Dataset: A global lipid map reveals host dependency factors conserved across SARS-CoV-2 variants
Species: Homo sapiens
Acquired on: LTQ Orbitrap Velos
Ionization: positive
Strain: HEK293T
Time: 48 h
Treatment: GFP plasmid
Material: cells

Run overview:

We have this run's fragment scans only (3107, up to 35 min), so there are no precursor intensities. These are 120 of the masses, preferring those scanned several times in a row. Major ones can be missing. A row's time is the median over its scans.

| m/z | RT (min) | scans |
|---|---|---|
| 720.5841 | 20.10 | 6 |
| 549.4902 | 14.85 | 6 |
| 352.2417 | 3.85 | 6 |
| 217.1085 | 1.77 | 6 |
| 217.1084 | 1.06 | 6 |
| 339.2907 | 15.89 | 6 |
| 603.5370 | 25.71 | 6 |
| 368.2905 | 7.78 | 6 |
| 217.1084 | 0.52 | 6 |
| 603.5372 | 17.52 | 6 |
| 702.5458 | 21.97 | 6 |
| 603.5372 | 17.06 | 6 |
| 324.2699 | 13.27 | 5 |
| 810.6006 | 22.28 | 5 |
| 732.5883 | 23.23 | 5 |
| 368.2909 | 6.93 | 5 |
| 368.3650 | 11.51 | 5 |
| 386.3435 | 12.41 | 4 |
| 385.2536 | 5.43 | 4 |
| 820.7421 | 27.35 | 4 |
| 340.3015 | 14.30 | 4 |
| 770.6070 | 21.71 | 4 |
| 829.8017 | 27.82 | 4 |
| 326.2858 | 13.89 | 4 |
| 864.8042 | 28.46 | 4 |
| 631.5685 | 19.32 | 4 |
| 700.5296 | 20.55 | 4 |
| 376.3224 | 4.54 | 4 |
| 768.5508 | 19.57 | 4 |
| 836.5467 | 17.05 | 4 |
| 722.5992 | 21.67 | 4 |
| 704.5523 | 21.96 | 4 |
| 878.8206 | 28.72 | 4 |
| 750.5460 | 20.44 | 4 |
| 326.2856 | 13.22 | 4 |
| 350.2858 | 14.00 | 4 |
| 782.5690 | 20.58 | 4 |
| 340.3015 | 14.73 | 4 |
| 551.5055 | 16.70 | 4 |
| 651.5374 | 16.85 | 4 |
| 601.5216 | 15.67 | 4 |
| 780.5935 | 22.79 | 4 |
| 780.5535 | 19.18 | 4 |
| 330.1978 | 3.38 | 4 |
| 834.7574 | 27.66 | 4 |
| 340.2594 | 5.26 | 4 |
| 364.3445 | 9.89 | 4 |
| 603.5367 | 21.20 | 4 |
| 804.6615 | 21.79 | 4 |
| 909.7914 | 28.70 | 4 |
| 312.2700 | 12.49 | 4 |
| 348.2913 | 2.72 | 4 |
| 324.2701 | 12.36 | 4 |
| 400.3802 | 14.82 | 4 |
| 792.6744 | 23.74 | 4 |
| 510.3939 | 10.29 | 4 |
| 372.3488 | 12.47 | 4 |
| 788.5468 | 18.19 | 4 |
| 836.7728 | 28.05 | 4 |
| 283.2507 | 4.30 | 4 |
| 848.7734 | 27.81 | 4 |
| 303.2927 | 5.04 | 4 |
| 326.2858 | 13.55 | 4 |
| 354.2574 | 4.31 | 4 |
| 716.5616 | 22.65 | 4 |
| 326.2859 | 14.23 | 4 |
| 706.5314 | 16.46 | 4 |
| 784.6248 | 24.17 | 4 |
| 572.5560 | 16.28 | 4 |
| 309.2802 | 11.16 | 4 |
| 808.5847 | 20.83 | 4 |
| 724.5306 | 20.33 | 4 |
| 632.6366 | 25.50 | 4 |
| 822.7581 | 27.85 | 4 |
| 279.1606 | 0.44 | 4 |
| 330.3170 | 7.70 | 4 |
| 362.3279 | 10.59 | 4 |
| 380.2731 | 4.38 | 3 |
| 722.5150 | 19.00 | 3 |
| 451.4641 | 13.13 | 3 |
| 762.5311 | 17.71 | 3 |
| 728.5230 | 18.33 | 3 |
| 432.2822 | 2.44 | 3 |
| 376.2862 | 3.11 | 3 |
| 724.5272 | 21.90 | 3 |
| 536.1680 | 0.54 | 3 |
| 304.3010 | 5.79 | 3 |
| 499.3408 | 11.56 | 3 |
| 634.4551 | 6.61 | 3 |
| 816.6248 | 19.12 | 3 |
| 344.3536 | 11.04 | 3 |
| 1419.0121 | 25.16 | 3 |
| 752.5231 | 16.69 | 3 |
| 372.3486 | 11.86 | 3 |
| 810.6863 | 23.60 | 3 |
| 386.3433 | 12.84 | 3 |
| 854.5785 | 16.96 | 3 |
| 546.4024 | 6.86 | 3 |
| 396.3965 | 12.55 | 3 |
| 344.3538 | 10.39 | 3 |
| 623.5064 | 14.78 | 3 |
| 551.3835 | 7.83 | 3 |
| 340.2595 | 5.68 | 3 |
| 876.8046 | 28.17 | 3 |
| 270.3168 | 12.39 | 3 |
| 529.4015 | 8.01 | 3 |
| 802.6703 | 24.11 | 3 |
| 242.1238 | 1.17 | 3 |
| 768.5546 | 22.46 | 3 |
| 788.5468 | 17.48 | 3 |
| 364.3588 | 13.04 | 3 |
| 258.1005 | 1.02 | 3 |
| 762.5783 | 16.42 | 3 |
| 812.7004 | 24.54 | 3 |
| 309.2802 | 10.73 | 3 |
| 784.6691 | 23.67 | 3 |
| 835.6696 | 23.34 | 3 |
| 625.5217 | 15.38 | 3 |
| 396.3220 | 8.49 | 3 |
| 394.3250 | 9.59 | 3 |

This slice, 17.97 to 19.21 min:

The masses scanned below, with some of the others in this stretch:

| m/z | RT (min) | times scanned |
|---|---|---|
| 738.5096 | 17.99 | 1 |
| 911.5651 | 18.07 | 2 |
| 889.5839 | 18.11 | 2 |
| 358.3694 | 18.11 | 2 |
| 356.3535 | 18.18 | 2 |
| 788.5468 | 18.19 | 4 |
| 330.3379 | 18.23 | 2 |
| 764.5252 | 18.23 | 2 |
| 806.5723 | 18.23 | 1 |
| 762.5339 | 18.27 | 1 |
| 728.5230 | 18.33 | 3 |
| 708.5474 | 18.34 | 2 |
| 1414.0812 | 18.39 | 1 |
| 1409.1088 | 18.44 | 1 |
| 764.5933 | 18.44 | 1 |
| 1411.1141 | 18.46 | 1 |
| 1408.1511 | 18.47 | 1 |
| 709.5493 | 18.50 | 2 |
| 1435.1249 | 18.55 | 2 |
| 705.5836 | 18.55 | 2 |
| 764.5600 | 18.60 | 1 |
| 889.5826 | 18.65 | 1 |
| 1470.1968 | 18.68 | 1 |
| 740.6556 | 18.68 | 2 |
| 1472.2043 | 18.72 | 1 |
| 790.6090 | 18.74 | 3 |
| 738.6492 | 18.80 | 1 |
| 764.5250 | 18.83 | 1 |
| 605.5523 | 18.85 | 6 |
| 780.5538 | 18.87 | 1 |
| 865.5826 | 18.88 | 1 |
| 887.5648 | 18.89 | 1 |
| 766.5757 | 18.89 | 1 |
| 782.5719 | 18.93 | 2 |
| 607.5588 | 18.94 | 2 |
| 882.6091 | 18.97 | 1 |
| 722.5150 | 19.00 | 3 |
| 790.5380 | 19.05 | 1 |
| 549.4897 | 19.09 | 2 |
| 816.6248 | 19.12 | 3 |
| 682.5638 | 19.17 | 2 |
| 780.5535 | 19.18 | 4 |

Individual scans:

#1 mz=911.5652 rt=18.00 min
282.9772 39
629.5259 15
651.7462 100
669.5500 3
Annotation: Tentative composition C47H85NaO13P+. A better scan would help confirm this. Much of the strong signal is not assigned to this ion.

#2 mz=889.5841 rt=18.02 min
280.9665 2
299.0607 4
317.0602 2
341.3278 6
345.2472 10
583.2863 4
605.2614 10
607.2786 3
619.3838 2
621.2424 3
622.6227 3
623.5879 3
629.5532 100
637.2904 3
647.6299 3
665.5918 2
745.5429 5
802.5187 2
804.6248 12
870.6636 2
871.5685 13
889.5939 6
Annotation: C47H86O13P+; most likely C47H85O13P as [M+H]+. No structure assigned. Estimated probability 0.75. Likely class: Glycerophospholipids.
Peaks: 629.5532 C41H73O4+; 745.5429 C41H78O9P+ (loss of C6H8O4); 889.5939 C47H86O13P+ (precursor)

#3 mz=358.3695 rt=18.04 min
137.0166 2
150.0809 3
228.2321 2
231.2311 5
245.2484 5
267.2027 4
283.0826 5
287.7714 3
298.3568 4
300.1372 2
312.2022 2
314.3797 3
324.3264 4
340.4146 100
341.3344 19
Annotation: Composition C22H48NO2+; not identified further. Much of the strong signal is not assigned to this ion.

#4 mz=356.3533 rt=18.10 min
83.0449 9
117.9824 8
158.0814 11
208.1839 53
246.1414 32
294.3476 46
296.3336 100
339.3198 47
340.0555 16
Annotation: Composition C22H46NO2+; not identified further. Much of the strong signal is not assigned to this ion.

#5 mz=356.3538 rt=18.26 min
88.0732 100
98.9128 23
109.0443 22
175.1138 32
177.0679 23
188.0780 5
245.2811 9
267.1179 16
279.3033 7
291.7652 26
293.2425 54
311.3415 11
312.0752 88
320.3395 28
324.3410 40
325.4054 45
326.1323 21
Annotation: Composition C22H46NO2+; not identified further. Much of the strong signal is not assigned to this ion.

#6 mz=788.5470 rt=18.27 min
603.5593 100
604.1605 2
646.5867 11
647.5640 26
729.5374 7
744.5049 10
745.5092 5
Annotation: Tentative composition C42H79NO10P+. Estimated probability 0.87. Likely class: Glycerophospholipids. A better scan would help confirm this.
Peaks: 603.5593 C36H75O6+ (loss of C6H4NO4P); 647.5640 C41H75O5+ (loss of CH4NO5P)

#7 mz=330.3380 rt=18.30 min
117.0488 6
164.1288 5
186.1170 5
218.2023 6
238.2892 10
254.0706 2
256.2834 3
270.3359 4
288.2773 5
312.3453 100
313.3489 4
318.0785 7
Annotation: Tentative composition C20H44NO2+. Much of the strong signal is not assigned to this ion.

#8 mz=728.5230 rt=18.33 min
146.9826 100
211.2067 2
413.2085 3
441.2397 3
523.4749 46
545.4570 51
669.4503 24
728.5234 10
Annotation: C38H76NNaO8P+; most likely C38H76NO8P as [M+Na]+. No structure assigned. Estimated probability 0.90. Likely class: Glycerophospholipids.
Peaks: 146.9826 C2H5NaO4P+; 523.4749 C33H63O4+; 545.4570 C33H62NaO4+ (loss of C5H14NO4P); 669.4503 C35H67NaO8P+ (loss of C3H9N); 728.5234 C38H76NNaO8P+ (precursor)

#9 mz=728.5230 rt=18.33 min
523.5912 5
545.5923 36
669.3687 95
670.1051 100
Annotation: Composition C38H76NNaO8P+; not identified further. A better scan would help confirm this. Much of the strong signal is not assigned to this ion.

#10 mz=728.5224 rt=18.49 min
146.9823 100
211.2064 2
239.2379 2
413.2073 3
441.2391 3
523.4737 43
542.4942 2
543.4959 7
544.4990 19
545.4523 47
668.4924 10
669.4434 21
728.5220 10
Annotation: C38H76NNaO8P+; most likely C38H76NO8P as [M+Na]+. No structure assigned. Estimated probability 0.89. Likely class: Glycerophospholipids.
Peaks: 146.9823 C2H5NaO4P+; 728.5220 C38H76NNaO8P+ (precursor)

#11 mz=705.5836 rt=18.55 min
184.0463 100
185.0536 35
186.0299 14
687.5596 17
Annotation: Tentative composition C47H77O4+. A better scan would help confirm this. Much of the strong signal is not assigned to this ion.

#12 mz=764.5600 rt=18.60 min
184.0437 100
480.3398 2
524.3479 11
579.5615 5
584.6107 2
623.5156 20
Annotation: Tentative composition C44H79NO7P+. A better scan would help confirm this. Estimated probability 0.72.

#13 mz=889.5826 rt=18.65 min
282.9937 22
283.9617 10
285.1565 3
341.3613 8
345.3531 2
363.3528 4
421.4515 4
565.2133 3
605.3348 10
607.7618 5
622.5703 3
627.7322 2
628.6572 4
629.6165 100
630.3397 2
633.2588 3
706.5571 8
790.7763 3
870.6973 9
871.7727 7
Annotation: A weak lead: PI 38:3, C47H85O13P, [M+H]+. A better scan would help confirm this. Estimated probability 0.69.

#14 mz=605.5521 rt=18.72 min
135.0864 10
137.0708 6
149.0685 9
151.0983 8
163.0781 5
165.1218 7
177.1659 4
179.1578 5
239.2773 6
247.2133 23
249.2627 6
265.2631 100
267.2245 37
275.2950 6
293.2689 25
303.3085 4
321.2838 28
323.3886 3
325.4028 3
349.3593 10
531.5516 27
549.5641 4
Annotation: Tentative composition C39H73O4+. A better scan would help confirm this. Much of the strong signal is not assigned to this ion.

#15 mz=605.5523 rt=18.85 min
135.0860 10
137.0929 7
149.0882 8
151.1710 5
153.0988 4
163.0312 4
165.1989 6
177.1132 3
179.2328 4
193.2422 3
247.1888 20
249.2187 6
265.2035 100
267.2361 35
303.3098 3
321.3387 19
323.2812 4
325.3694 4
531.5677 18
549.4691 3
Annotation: Tentative composition C39H73O4+. A better scan would help confirm this. Much of the strong signal is not assigned to this ion.

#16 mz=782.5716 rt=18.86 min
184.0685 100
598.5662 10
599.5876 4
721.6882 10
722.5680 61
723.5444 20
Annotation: Tentative composition C44H81NO8P+. A better scan would help confirm this. Much of the strong signal is not assigned to this ion.

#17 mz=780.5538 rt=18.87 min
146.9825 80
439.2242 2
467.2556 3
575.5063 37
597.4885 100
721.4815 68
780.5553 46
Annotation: C42H80NNaO8P+; most likely C42H80NO8P as [M+Na]+. No structure assigned. Estimated probability 0.83. Likely class: Glycerophospholipids.
Peaks: 146.9825 C2H5NaO4P+; 575.5063 C37H67O4+; 721.4815 C39H71NaO8P+ (loss of C3H9N); 780.5553 C42H80NNaO8P+ (precursor)

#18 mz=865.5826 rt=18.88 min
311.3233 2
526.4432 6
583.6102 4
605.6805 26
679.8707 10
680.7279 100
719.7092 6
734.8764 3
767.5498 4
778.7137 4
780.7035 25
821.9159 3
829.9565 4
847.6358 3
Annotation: Tentative composition C45H86O13P+. Another ion of the same compound would help confirm this. Much of the strong signal is not assigned to this ion.

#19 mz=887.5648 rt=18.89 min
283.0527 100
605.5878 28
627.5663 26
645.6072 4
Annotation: A weak lead: PI 36:1, C45H85O13P, [M+Na]+. A better scan would help confirm this. Estimated probability 0.66.

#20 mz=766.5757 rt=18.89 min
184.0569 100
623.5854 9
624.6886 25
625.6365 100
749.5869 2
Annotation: Tentative composition C44H81NO7P+. A better scan would help confirm this. Much of the strong signal is not assigned to this ion.

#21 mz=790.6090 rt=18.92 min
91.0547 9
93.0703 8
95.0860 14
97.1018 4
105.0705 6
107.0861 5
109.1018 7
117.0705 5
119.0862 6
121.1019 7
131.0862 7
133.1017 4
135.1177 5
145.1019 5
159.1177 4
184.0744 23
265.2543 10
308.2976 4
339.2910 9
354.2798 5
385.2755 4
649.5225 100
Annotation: By mass alone: 145.1019 C11H13+, 135.1177 C10H15+, 131.0862 C10H11+, 121.1019 C9H13+, 119.0862 C9H11+, 117.0705 C9H9+, 109.1018 C8H13+, 107.0861 C8H11+, 105.0705 C8H9+, 95.0860 C7H11+, 93.0703 C7H9+, 91.0547 C7H7+.

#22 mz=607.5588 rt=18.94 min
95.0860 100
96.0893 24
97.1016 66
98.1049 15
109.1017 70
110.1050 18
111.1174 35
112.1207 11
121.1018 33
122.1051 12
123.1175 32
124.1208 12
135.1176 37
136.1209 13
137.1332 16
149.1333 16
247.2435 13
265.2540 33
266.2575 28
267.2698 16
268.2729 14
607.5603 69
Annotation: Tentative composition C39H73O4+.

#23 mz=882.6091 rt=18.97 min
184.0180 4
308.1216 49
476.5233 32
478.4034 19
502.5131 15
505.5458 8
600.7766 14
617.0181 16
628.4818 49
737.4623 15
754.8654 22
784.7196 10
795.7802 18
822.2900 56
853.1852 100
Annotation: Tentative composition C45H89NO13P+. Another ion of the same compound would help confirm this.

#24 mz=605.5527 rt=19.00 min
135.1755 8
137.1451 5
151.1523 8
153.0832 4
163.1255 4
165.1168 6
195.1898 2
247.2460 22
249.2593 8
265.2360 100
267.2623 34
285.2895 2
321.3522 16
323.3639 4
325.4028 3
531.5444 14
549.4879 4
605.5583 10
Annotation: Tentative composition C39H73O4+. Much of the strong signal is not assigned to this ion.

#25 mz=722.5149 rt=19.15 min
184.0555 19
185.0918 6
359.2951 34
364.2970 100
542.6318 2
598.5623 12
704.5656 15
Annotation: Tentative composition C41H73NO7P+. A better scan would help confirm this.

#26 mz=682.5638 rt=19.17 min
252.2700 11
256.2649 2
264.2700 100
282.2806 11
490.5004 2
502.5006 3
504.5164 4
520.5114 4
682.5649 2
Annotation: Likely the lipid HexCer 34:1;O2 (C40H77NO8, [M+H-H2O]+). Estimated probability 0.81.
Peaks: 252.2700 C17H34N+; 264.2700 C18H34N+; 282.2806 C18H36NO+; 504.5164 C34H66NO+ (loss of C6H10O6); 520.5114 C34H66NO2+ (loss of C6H10O5); 682.5649 C40H76NO7+ (precursor)

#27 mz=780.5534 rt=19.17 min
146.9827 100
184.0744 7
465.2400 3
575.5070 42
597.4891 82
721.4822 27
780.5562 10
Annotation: C42H80NNaO8P+; most likely C42H80NO8P as [M+Na]+. No structure assigned. Estimated probability 0.83. Likely class: Glycerophospholipids.
Peaks: 146.9827 C2H5NaO4P+; 575.5070 C37H67O4+; 721.4822 C39H71NaO8P+ (loss of C3H9N); 780.5562 C42H80NNaO8P+ (precursor)

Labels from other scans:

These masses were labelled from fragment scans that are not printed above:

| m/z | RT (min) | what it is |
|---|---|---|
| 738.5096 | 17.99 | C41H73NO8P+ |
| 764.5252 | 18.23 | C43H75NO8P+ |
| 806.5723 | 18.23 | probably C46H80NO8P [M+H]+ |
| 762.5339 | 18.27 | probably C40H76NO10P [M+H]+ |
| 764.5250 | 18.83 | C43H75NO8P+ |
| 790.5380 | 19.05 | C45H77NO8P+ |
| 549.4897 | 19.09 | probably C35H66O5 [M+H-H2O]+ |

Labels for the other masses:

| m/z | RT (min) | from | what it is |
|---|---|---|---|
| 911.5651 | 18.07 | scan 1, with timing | probably [M+Na]+ of the molecule that gives 889.5839 (C47H85O13P) |
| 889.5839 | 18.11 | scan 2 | probably C47H85O13P [M+H]+ |
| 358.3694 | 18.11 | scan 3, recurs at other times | probably C22H48NO2+ (the spectrum may be mixed) (perhaps background, or a peak's tail) |
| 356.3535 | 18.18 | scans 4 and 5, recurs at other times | probably C22H46NO2+ (the spectrum may be mixed) (perhaps background, or a peak's tail) |
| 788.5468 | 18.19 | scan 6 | tentatively C42H79NO10P+ |
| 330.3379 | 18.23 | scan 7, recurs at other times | tentatively C20H44NO2+ (the spectrum may be mixed) (perhaps background, or a peak's tail) |
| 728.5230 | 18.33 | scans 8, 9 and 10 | probably C38H76NO8P [M+Na]+ |
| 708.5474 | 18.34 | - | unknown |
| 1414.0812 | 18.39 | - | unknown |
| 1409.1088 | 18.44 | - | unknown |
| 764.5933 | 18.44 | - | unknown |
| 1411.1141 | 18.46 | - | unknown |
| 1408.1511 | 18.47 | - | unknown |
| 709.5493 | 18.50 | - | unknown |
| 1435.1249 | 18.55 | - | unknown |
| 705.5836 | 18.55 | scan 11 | tentatively C47H77O4+ (the spectrum may be mixed) |
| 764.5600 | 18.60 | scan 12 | tentatively C44H79NO7P+ |
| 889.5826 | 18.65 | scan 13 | tentatively PI 38:3, C47H85O13P [M+H]+ |
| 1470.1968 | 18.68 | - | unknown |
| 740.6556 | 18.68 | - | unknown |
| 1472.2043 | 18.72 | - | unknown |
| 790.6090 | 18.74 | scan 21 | unknown |
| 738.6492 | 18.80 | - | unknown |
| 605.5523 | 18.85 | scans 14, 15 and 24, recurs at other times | tentatively C39H73O4+ (the spectrum may be mixed) (perhaps background, or a peak's tail) |
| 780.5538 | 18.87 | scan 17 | probably C42H80NO8P [M+Na]+ |
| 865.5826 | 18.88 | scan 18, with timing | probably [M+H]+ of the molecule that gives 887.5648 (tentatively PI 36:1) |
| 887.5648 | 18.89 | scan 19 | tentatively PI 36:1, C45H85O13P [M+Na]+ |
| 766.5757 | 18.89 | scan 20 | tentatively C44H81NO7P+ (the spectrum may be mixed) |
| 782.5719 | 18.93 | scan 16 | tentatively C44H81NO8P+ (the spectrum may be mixed) |
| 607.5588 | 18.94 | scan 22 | perhaps an isotope peak of C39H73O4+ |
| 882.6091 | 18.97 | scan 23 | tentatively C45H89NO13P+ |
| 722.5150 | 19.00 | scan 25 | tentatively C41H73NO7P+ |
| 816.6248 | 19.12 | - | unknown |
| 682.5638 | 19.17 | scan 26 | likely HexCer 34:1;O2, C40H77NO8 [M+H-H2O]+ |
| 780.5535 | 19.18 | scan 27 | probably C42H80NO8P [M+Na]+ |

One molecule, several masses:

- At 18.11 min, 2 masses probably come from one molecule, C47H85O13P: 889.5839 [M+H]+ and 911.5651 [M+Na]+.
- At 18.89 min, 2 masses probably come from one molecule, tentatively PI 36:1 (C45H85O13P): 887.5648 [M+Na]+ and 865.5826 [M+H]+.